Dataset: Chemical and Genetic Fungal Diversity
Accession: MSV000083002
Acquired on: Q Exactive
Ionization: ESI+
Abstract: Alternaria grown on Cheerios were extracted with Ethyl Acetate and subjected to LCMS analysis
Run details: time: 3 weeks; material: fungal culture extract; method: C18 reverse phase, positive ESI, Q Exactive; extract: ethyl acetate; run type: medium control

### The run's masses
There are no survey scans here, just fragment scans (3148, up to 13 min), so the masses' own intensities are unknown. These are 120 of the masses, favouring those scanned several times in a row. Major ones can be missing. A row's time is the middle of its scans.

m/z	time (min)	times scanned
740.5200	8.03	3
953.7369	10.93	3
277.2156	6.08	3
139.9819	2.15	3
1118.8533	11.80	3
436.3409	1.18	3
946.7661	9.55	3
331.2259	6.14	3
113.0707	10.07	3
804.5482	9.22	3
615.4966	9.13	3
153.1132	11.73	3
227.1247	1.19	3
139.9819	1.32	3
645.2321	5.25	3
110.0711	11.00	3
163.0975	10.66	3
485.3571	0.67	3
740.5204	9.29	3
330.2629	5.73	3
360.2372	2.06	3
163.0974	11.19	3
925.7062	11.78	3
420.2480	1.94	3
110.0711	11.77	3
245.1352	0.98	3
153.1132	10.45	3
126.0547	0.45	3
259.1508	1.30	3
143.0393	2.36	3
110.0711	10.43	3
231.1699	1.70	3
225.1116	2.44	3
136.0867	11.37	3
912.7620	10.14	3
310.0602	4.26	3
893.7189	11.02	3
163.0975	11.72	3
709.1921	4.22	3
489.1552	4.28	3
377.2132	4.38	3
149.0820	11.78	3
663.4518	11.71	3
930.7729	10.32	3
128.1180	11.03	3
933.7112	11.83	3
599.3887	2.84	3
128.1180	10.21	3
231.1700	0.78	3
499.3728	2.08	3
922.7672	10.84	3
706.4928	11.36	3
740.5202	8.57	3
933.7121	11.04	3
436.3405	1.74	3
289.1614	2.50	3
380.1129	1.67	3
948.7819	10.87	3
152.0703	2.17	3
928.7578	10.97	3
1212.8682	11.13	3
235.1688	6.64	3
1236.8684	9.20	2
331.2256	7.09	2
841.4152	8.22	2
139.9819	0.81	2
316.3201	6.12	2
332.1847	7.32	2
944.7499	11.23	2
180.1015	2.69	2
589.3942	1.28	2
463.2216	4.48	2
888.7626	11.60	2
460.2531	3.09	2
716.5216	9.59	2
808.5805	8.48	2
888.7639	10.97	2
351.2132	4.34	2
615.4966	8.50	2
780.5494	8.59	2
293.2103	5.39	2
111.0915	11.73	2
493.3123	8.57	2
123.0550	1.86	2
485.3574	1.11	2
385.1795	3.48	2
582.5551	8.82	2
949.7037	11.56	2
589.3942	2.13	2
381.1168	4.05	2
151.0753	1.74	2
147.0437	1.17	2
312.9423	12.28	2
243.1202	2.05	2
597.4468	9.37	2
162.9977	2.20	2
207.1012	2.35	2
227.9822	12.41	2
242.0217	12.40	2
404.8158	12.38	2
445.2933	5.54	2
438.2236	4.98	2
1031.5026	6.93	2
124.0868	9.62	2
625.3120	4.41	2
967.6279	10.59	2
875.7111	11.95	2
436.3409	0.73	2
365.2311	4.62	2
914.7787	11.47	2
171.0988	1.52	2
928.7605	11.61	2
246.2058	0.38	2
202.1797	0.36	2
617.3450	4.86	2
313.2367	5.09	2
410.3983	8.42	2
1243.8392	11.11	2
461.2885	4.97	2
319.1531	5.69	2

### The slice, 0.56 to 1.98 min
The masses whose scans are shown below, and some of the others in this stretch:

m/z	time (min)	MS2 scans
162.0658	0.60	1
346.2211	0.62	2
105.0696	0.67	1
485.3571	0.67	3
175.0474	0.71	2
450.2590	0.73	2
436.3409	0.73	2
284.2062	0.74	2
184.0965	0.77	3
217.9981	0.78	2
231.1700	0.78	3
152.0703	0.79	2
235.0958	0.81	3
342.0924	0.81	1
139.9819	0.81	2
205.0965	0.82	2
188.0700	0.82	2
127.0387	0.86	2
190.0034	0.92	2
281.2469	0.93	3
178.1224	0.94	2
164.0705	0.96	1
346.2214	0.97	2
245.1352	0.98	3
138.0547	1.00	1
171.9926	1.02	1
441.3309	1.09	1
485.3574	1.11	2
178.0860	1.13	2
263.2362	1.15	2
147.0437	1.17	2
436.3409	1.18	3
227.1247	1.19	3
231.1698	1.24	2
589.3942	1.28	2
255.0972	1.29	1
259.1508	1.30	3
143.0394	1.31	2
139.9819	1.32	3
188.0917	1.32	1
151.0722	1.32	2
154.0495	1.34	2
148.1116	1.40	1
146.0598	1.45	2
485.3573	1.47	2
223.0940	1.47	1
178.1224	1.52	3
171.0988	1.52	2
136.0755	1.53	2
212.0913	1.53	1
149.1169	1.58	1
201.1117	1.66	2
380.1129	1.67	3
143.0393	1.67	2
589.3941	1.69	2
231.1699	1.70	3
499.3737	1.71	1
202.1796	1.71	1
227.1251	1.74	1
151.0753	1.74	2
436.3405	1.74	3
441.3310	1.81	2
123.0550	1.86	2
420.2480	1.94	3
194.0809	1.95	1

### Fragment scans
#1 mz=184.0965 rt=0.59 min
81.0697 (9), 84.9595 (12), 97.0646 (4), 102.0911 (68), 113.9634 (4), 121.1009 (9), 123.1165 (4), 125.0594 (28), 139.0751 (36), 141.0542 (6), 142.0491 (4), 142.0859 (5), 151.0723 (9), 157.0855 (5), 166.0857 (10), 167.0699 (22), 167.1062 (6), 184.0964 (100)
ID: Composition C9H14NO3+; not identified further. Estimated probability 0.99.
Annotated peaks: 81.0697 C6H9+ | 97.0646 C6H9O+ | 102.0911 C5H12NO+ | 125.0594 C7H9O2+ | 139.0751 C8H11O2+ | 141.0542 C7H9O3+ | 142.0491 C6H8NO3+ | 142.0859 C7H12NO2+ | 157.0855 C8H13O3+ | 166.0857 C9H12NO2+ | 167.0699 C9H11O3+ | 184.0964 C9H14NO3+ precursor

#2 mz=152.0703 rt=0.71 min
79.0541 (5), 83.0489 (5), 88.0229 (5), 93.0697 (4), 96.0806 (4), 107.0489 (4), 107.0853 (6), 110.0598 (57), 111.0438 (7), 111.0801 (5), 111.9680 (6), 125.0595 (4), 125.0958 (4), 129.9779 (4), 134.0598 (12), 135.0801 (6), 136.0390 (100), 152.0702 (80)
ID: Composition C8H10NO2+; not identified further. Estimated probability 1.00.
Annotated peaks: 79.0541 C6H7+ | 83.0489 C5H7O+ | 93.0697 C7H9+ | 110.0598 C6H8NO+ | 111.0438 C6H7O2+ | 125.0595 C7H9O2+ | 134.0598 C8H8NO+ | 136.0390 C7H6NO2+ | 152.0702 C8H10NO2+ precursor

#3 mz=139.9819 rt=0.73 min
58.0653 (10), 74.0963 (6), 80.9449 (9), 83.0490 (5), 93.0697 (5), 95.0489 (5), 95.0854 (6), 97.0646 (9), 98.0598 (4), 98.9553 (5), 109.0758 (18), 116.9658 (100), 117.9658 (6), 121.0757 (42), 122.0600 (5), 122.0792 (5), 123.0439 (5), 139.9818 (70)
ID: No confident formula. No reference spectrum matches.

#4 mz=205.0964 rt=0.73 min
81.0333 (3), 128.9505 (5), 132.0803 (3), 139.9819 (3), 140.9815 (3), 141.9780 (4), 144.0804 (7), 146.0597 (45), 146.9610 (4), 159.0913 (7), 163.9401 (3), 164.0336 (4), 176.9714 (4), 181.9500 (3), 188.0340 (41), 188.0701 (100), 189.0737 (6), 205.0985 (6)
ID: [M+H]+ of C11H12N2O2, probably Tryptophan, NC(Cc1c[nH]c2ccccc12)C(=O)O. Estimated probability 0.85. Class: Indoles and derivatives.
Structure candidates for C11H12N2O2 [M+H]+, most likely first: Tryptophan, NC(Cc1c[nH]c2ccccc12)C(=O)O: 85% | none of these: 15%
Annotated peaks: 144.0804 C10H10N+ | 146.0597 C9H8NO+ | 159.0913 C10H11N2+ tryptophan immonium | 188.0701 C11H10NO2+ | 205.0985 C11H13N2O2+ precursor

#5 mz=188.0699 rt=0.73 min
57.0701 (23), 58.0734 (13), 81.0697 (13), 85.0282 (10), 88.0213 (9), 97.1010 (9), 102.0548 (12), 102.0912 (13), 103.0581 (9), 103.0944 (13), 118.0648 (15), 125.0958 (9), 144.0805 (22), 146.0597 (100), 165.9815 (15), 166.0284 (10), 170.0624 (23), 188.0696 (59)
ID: Elutes with scan 4, and the two masses fit one molecule, C11H12N2O2, as [M+H]+ there and [M+H-NH3]+ here. The ion is then C11H10NO2+.
Annotated peaks: 85.0282 C4H5O2+ | 118.0648 C8H8N+ | 144.0805 C10H10N+ | 146.0597 C9H8NO+ | 188.0696 C11H10NO2+ precursor

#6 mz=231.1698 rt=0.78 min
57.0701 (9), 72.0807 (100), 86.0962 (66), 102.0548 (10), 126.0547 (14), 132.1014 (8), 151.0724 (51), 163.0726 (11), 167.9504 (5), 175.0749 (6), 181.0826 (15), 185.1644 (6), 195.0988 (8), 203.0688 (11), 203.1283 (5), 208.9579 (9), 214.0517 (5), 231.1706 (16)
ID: Likely formula C11H22N2O3 ([M+H]+, ion C11H23N2O3+). Estimated probability 0.96. Class: Carboxylic acids and derivatives.
Structure candidates for C11H22N2O3 [M+H]+, most likely first: Valylleucine, CC(C)CC(NC(=O)C(N)C(C)C)C(=O)O: 14% | ValylIsoleucine, CCC(C)C(NC(=O)C(N)C(C)C)C(=O)O: 6% | none of these: 80%
Annotated peaks: 57.0701 C4H9+ | 72.0807 C4H10N+ | 86.0962 C5H12N+ | 102.0548 C4H8NO2+ | 126.0547 C6H8NO2+ | 132.1014 C6H14NO2+ | 185.1644 C10H21N2O+ | 231.1706 C11H23N2O3+ precursor

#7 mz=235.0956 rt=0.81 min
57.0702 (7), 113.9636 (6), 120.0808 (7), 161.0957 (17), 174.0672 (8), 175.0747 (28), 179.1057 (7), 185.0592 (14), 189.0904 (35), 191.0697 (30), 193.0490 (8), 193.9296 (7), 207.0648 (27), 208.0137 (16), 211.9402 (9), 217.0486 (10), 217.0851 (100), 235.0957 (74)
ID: Likely formula C13H14O4 ([M+H]+, ion C13H15O4+). Estimated probability 0.81.
Annotated peaks: 57.0702 C4H9+ | 161.0957 C11H13O+ | 175.0747 C11H11O2+ | 179.1057 C11H15O2+ | 185.0592 C12H9O2+ | 189.0904 C12H13O2+ | 191.0697 C11H11O3+ | 193.0490 C10H9O4+ | 207.0648 C11H11O4+ | 217.0851 C13H13O3+ | 235.0957 C13H15O4+ precursor

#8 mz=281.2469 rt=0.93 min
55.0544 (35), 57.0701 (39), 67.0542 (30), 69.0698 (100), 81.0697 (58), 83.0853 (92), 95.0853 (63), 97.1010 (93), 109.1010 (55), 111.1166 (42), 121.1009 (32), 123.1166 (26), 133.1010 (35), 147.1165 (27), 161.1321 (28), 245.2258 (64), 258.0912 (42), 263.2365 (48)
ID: Composition C18H33O2+; not identified further. Estimated probability 1.00. Class: Fatty Acyls.
Annotated peaks: 55.0544 C4H7+ | 57.0701 C4H9+ | 67.0542 C5H7+ | 69.0698 C5H9+ | 81.0697 C6H9+ | 83.0853 C6H11+ | 95.0853 C7H11+ | 97.1010 C7H13+ | 109.1010 C8H13+ | 111.1166 C8H15+ | 121.1009 C9H13+ | 123.1166 C9H15+ | 133.1010 C10H13+ | 147.1165 C11H15+ | 245.2258 C18H29+ | 263.2365 C18H31O+

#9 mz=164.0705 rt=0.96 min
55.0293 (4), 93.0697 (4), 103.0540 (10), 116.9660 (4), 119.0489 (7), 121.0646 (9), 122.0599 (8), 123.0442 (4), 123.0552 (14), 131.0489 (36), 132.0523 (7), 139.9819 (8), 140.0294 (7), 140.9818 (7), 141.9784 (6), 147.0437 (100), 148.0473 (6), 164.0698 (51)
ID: Composition C9H10NO2+; not identified further. Estimated probability 0.99.
Annotated peaks: 103.0540 C8H7+ | 119.0489 C8H7O+ | 121.0646 C8H9O+ | 122.0599 C7H8NO+ | 123.0442 C7H7O2+ | 147.0437 C9H7O2+ | 164.0698 C9H10NO2+ precursor

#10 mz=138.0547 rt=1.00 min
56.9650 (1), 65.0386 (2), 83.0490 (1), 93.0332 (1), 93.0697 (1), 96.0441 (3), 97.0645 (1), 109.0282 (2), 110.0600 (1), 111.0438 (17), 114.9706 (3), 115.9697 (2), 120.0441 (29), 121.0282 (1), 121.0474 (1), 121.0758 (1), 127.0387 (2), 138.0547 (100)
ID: Composition C7H8NO2+; not identified further. Estimated probability 1.00.
Annotated peaks: 65.0386 C5H5+ | 93.0332 C6H5O+ | 96.0441 C5H6NO+ | 109.0282 C6H5O2+ | 110.0600 C6H8NO+ | 111.0438 C6H7O2+ | 120.0441 C7H6NO+ | 138.0547 C7H8NO2+ precursor

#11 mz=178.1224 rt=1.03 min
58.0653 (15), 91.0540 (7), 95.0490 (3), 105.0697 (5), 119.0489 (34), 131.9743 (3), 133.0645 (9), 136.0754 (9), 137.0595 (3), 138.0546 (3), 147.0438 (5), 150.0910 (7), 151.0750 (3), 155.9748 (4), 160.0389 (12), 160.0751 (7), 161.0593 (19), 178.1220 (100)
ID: Composition C11H16NO+; not identified further. Estimated probability 0.96.
Structure candidates for C11H16NO [M]+, most likely first: (2-formylphenyl)methyl-trimethylazanium, C[N+](C)(C)Cc1ccccc1C=O: 25% | trimethyl(phenacyl)azanium, C[N+](C)(C)CC(=O)c1ccccc1: 4% | (3-formylphenyl)methyl-trimethylazanium, C[N+](C)(C)Cc1cccc(C=O)c1: 3% | none of these: 68%
Annotated peaks: 58.0653 C3H8N+ | 91.0540 C7H7+ | 95.0490 C6H7O+ | 105.0697 C8H9+ | 119.0489 C8H7O+ | 133.0645 C9H9O+ | 136.0754 C8H10NO+ | 150.0910 C9H12NO+ | 178.1220 C11H16NO+ precursor

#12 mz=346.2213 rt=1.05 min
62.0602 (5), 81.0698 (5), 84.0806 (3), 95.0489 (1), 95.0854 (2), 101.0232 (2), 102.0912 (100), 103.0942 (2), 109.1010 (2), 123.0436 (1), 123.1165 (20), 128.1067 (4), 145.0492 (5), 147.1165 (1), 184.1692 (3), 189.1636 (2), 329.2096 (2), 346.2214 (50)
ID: Composition C17H32NO6+; not identified further. Estimated probability 0.99.
Annotated peaks: 62.0602 C2H8NO+ | 81.0698 C6H9+ | 102.0912 C5H12NO+ | 123.1165 C9H15+ | 145.0492 C6H9O4+ | 346.2214 C17H32NO6+ precursor

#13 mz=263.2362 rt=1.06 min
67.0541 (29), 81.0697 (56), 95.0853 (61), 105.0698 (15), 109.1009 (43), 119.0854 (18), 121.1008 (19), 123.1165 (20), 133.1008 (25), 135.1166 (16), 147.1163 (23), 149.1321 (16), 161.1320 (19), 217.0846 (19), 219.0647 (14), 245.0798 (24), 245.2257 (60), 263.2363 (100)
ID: Composition C18H31O+; not identified further. Estimated probability 1.00. Class: Fatty Acyls.
Annotated peaks: 67.0541 C5H7+ | 81.0697 C6H9+ | 95.0853 C7H11+ | 105.0698 C8H9+ | 109.1009 C8H13+ | 119.0854 C9H11+ | 121.1008 C9H13+ | 123.1165 C9H15+ | 133.1008 C10H13+ | 135.1166 C10H15+ | 147.1163 C11H15+ | 149.1321 C11H17+ | 161.1320 C12H17+ | 245.2257 C18H29+ | 263.2363 C18H31O+ precursor

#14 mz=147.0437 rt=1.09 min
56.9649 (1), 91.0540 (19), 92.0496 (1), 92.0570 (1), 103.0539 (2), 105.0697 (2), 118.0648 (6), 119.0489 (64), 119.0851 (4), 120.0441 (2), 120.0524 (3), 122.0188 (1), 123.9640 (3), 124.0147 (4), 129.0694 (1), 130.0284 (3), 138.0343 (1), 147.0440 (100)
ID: Composition C9H7O2+; not identified further. Estimated probability 1.00.
Annotated peaks: 91.0540 C7H7+ | 119.0489 C8H7O+ | 147.0440 C9H7O2+ precursor

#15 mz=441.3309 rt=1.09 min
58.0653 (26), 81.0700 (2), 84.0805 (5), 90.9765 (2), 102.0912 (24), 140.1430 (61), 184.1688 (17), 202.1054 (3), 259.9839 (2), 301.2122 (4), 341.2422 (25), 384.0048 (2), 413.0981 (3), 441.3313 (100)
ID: Likely formula C24H44N2O5 ([M+H]+, ion C24H45N2O5+). Estimated probability 0.97.
Annotated peaks: 58.0653 C3H8N+ | 81.0700 C6H9+ | 84.0805 C5H10N+ | 102.0912 C5H12NO+ | 140.1430 C9H18N+ | 184.1688 C11H22NO+ | 301.2122 C15H29N2O4+ | 341.2422 C18H33N2O4+ | 441.3313 C24H45N2O5+ precursor

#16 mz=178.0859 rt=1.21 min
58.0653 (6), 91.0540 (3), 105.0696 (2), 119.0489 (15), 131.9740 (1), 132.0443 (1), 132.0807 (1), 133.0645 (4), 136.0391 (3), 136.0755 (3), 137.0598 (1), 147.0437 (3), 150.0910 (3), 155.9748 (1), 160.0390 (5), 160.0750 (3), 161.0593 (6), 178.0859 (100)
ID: Composition C10H12NO2+; not identified further. Estimated probability 1.00.
Annotated peaks: 58.0653 C3H8N+ | 91.0540 C7H7+ | 105.0696 C8H9+ | 119.0489 C8H7O+ | 132.0443 C8H6NO+ | 132.0807 C9H10N+ | 133.0645 C9H9O+ | 136.0391 C7H6NO2+ | 136.0755 C8H10NO+ | 137.0598 C8H9O2+ | 147.0437 C9H7O2+ | 150.0910 C9H12NO+ | 160.0750 C10H10NO+ | 161.0593 C10H9O2+ | 178.0859 C10H12NO2+ precursor

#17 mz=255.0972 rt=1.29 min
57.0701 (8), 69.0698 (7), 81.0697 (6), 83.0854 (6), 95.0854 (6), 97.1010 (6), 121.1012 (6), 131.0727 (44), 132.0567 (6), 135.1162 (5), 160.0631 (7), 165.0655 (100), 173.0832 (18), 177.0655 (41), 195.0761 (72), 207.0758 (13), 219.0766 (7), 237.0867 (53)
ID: Composition C11H15N2O5+; not identified further. Estimated probability 1.00. Class: Benzene and substituted derivatives.
Annotated peaks: 57.0701 C4H9+ | 69.0698 C5H9+ | 81.0697 C6H9+ | 83.0854 C6H11+ | 95.0854 C7H11+ | 97.1010 C7H13+ | 121.1012 C9H13+ | 131.0727 C9H9N+• | 135.1162 C10H15+ | 165.0655 C8H9N2O2+ | 177.0655 C9H9N2O2+ | 195.0761 C9H11N2O3+ | 207.0758 C10H11N2O3+ | 219.0766 C11H11N2O3+ | 237.0867 C11H13N2O4+

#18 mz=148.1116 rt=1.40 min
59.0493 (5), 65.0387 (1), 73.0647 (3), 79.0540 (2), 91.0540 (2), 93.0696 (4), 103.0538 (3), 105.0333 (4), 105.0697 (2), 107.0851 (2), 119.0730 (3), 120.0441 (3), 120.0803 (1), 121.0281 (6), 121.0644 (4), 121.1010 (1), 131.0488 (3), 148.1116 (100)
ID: Ion formula probably C10H14N+.

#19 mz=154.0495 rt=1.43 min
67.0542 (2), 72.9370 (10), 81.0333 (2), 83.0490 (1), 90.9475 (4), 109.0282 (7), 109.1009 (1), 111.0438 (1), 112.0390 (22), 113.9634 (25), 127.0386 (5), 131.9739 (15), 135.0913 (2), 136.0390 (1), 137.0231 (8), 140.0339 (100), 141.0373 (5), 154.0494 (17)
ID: Likely formula C7H7NO3 ([M+H]+, ion C7H8NO3+). Estimated probability 0.98. Class: Pyridines and derivatives.
Structure candidates for C7H7NO3 [M+H]+, most likely first: methyl 3-hydroxypyridine-2-carboxylate, COC(=O)c1ncccc1O: 9% | methyl 5-hydroxypyridine-2-carboxylate, COC(=O)c1ccc(O)cn1: 6% | methyl 4-methylidene-5-oxo-1H-pyrrole-2-carboxylate, C=C1C=C(C(=O)OC)NC1=O: 3% | none of these: 82%
Annotated peaks: 109.0282 C6H5O2+ | 112.0390 C5H6NO2+ | 127.0386 C6H7O3+ | 137.0231 C7H5O3+ | 140.0339 C6H6NO3+ | 154.0494 C7H8NO3+ precursor

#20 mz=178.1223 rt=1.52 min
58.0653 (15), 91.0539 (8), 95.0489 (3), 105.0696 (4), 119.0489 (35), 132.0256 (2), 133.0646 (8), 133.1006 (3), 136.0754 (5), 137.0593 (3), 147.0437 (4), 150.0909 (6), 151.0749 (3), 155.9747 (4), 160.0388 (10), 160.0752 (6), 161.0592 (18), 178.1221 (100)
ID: Composition C11H16NO+; not identified further. Estimated probability 0.96.
Structure candidates for C11H16NO [M]+, most likely first: (2-formylphenyl)methyl-trimethylazanium, C[N+](C)(C)Cc1ccccc1C=O: 25% | trimethyl(phenacyl)azanium, C[N+](C)(C)CC(=O)c1ccccc1: 4% | (3-formylphenyl)methyl-trimethylazanium, C[N+](C)(C)Cc1cccc(C=O)c1: 3% | none of these: 68%
Annotated peaks: 58.0653 C3H8N+ | 91.0539 C7H7+ | 95.0489 C6H7O+ | 105.0696 C8H9+ | 119.0489 C8H7O+ | 133.0646 C9H9O+ | 133.1006 C10H13+ | 136.0754 C8H10NO+ | 150.0909 C9H12NO+ | 178.1221 C11H16NO+ precursor

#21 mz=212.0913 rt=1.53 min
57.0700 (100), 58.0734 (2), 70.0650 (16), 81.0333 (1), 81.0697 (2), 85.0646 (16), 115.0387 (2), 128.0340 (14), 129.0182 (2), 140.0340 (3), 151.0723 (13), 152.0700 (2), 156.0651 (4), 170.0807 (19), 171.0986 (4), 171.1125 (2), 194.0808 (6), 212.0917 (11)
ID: Composition C10H14NO4+; not identified further. Estimated probability 1.00.
Annotated peaks: 57.0700 C4H9+ | 70.0650 C4H8N+ | 85.0646 C5H9O+ | 128.0340 C5H6NO3+ | 156.0651 C7H10NO3+ | 170.0807 C8H12NO3+ | 194.0808 C10H12NO3+ | 212.0917 C10H14NO4+ precursor

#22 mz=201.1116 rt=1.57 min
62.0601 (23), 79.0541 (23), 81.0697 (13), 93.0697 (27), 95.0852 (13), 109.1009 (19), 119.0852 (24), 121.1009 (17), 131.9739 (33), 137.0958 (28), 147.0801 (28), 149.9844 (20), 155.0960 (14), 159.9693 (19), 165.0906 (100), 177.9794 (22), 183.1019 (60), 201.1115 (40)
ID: Likely formula C10H16O4 ([M+H]+, ion C10H17O4+). Estimated probability 0.90.
Annotated peaks: 79.0541 C6H7+ | 81.0697 C6H9+ | 93.0697 C7H9+ | 95.0852 C7H11+ | 109.1009 C8H13+ | 119.0852 C9H11+ | 121.1009 C9H13+ | 137.0958 C9H13O+ | 147.0801 C10H11O+ | 165.0906 C10H13O2+ | 183.1019 C10H15O3+ | 201.1115 C10H17O4+ precursor

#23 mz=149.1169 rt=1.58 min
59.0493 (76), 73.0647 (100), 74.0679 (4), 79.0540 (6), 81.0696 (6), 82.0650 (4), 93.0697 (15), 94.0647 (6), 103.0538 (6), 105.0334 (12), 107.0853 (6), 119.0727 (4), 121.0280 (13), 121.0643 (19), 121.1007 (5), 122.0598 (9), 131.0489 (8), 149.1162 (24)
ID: Likely formula C7H16O3 ([M+H]+, ion C7H17O3+). Estimated probability 0.92. Class: Organooxygen compounds.
Annotated peaks: 59.0493 C3H7O+ | 73.0647 C4H9O+ | 79.0540 C6H7+ | 81.0696 C6H9+ | 149.1162 C7H17O3+ precursor

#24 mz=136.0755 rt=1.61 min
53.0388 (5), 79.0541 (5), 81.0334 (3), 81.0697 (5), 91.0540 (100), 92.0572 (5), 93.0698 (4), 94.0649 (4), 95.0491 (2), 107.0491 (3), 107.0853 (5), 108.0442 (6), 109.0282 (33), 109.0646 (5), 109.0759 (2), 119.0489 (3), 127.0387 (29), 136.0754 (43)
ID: Composition C8H10NO+; not identified further. Estimated probability 1.00.
Annotated peaks: 53.0388 C4H5+ | 79.0541 C6H7+ | 81.0697 C6H9+ | 91.0540 C7H7+ | 94.0649 C6H8N+ | 108.0442 C6H6NO+ | 109.0646 C7H9O+ | 136.0754 C8H10NO+ precursor

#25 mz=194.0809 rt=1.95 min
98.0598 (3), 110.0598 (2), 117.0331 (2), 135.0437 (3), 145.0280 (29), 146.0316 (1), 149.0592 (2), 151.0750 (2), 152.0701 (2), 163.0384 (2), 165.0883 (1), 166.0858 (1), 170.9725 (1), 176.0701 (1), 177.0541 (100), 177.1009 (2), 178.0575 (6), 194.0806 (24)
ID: [M+H]+, C10H11NO3, COc1cc(C=CC(N)=O)ccc1O, Ferulamide [level 2]. Class: Phenylpropanoids and polyketides > Cinnamic acids and derivatives.
Annotated peaks: 117.0331 C8H5O+ | 145.0280 C9H5O2+ | 149.0592 C9H9O2+ | 151.0750 C9H11O2+ | 152.0701 C8H10NO2+ | 163.0384 C9H7O3+ caffeoyl acylium | 177.0541 C10H9O3+ feruloyl acylium | 194.0806 C10H12NO3+ precursor

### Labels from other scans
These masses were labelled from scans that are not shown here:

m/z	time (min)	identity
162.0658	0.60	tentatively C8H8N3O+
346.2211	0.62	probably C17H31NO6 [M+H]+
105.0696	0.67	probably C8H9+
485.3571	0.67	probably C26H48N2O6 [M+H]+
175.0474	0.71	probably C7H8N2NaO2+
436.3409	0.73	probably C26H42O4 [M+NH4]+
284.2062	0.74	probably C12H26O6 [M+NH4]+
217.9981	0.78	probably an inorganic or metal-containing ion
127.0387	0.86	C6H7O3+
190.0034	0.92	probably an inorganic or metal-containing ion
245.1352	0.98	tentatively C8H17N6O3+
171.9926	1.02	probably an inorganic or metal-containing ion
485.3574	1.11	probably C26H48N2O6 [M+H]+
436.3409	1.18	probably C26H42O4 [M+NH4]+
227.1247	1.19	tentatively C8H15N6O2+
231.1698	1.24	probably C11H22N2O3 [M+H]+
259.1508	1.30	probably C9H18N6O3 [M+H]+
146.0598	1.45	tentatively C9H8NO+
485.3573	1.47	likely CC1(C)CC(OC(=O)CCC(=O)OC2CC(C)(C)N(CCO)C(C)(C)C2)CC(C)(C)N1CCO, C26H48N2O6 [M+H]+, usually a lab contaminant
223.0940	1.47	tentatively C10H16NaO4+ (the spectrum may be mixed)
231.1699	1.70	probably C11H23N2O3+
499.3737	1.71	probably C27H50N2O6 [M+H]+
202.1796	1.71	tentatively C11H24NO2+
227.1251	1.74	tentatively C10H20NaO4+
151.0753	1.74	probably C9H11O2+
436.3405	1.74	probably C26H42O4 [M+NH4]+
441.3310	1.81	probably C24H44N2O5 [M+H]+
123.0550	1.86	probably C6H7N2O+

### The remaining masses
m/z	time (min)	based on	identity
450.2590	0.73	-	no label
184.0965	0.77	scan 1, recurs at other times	C9H14NO3+ (perhaps background, or a peak's tail)
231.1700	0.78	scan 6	probably C11H22N2O3 [M+H]+
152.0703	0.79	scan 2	C8H10NO2+
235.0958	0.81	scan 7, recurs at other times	probably C13H14O4 [M+H]+ (perhaps background, or a peak's tail)
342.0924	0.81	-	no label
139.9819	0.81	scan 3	no label
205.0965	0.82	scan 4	likely Tryptophan, C11H12N2O2 [M+H]+
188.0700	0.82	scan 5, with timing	probably [M+H-NH3]+ of the molecule that gives 205.0965 (likely Tryptophan)
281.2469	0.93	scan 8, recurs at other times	C18H33O2+ (perhaps background, or a peak's tail)
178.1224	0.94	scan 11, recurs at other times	C11H16NO+ (perhaps background, or a peak's tail)
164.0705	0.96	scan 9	C9H10NO2+
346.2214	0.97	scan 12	C17H32NO6+
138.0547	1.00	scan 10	C7H8NO2+
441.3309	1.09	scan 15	probably C24H44N2O5 [M+H]+
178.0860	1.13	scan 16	C10H12NO2+
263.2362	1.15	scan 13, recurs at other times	C18H31O+ (perhaps background, or a peak's tail)
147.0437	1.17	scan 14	C9H7O2+
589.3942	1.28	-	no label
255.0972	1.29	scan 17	C11H15N2O5+
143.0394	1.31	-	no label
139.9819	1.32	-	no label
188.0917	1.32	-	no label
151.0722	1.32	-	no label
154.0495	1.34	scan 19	probably C7H7NO3 [M+H]+
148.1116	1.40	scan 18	tentatively C10H14N+
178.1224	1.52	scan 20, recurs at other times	C11H16NO+ (perhaps background, or a peak's tail)
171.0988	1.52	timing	probably [M+Na]+ of the molecule that gives 149.1169 (C7H16O3)
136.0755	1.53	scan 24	C8H10NO+
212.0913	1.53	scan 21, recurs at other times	C10H14NO4+ (perhaps background, or a peak's tail)
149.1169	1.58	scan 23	probably C7H16O3 [M+H]+
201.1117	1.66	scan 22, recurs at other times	probably C10H16O4 [M+H]+ (perhaps background, or a peak's tail)
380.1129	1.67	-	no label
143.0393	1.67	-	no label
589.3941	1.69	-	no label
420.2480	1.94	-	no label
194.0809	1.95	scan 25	putatively Ferulamide, C10H11NO3 [M+H]+

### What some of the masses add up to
- At 0.82 min, 2 masses probably come from one molecule, likely Tryptophan (C11H12N2O2): 205.0965 [M+H]+ and 188.0700 [M+H-NH3]+.
- At 1.58 min, 2 masses probably come from one molecule, C7H16O3: 149.1169 [M+H]+ and 171.0988 [M+Na]+.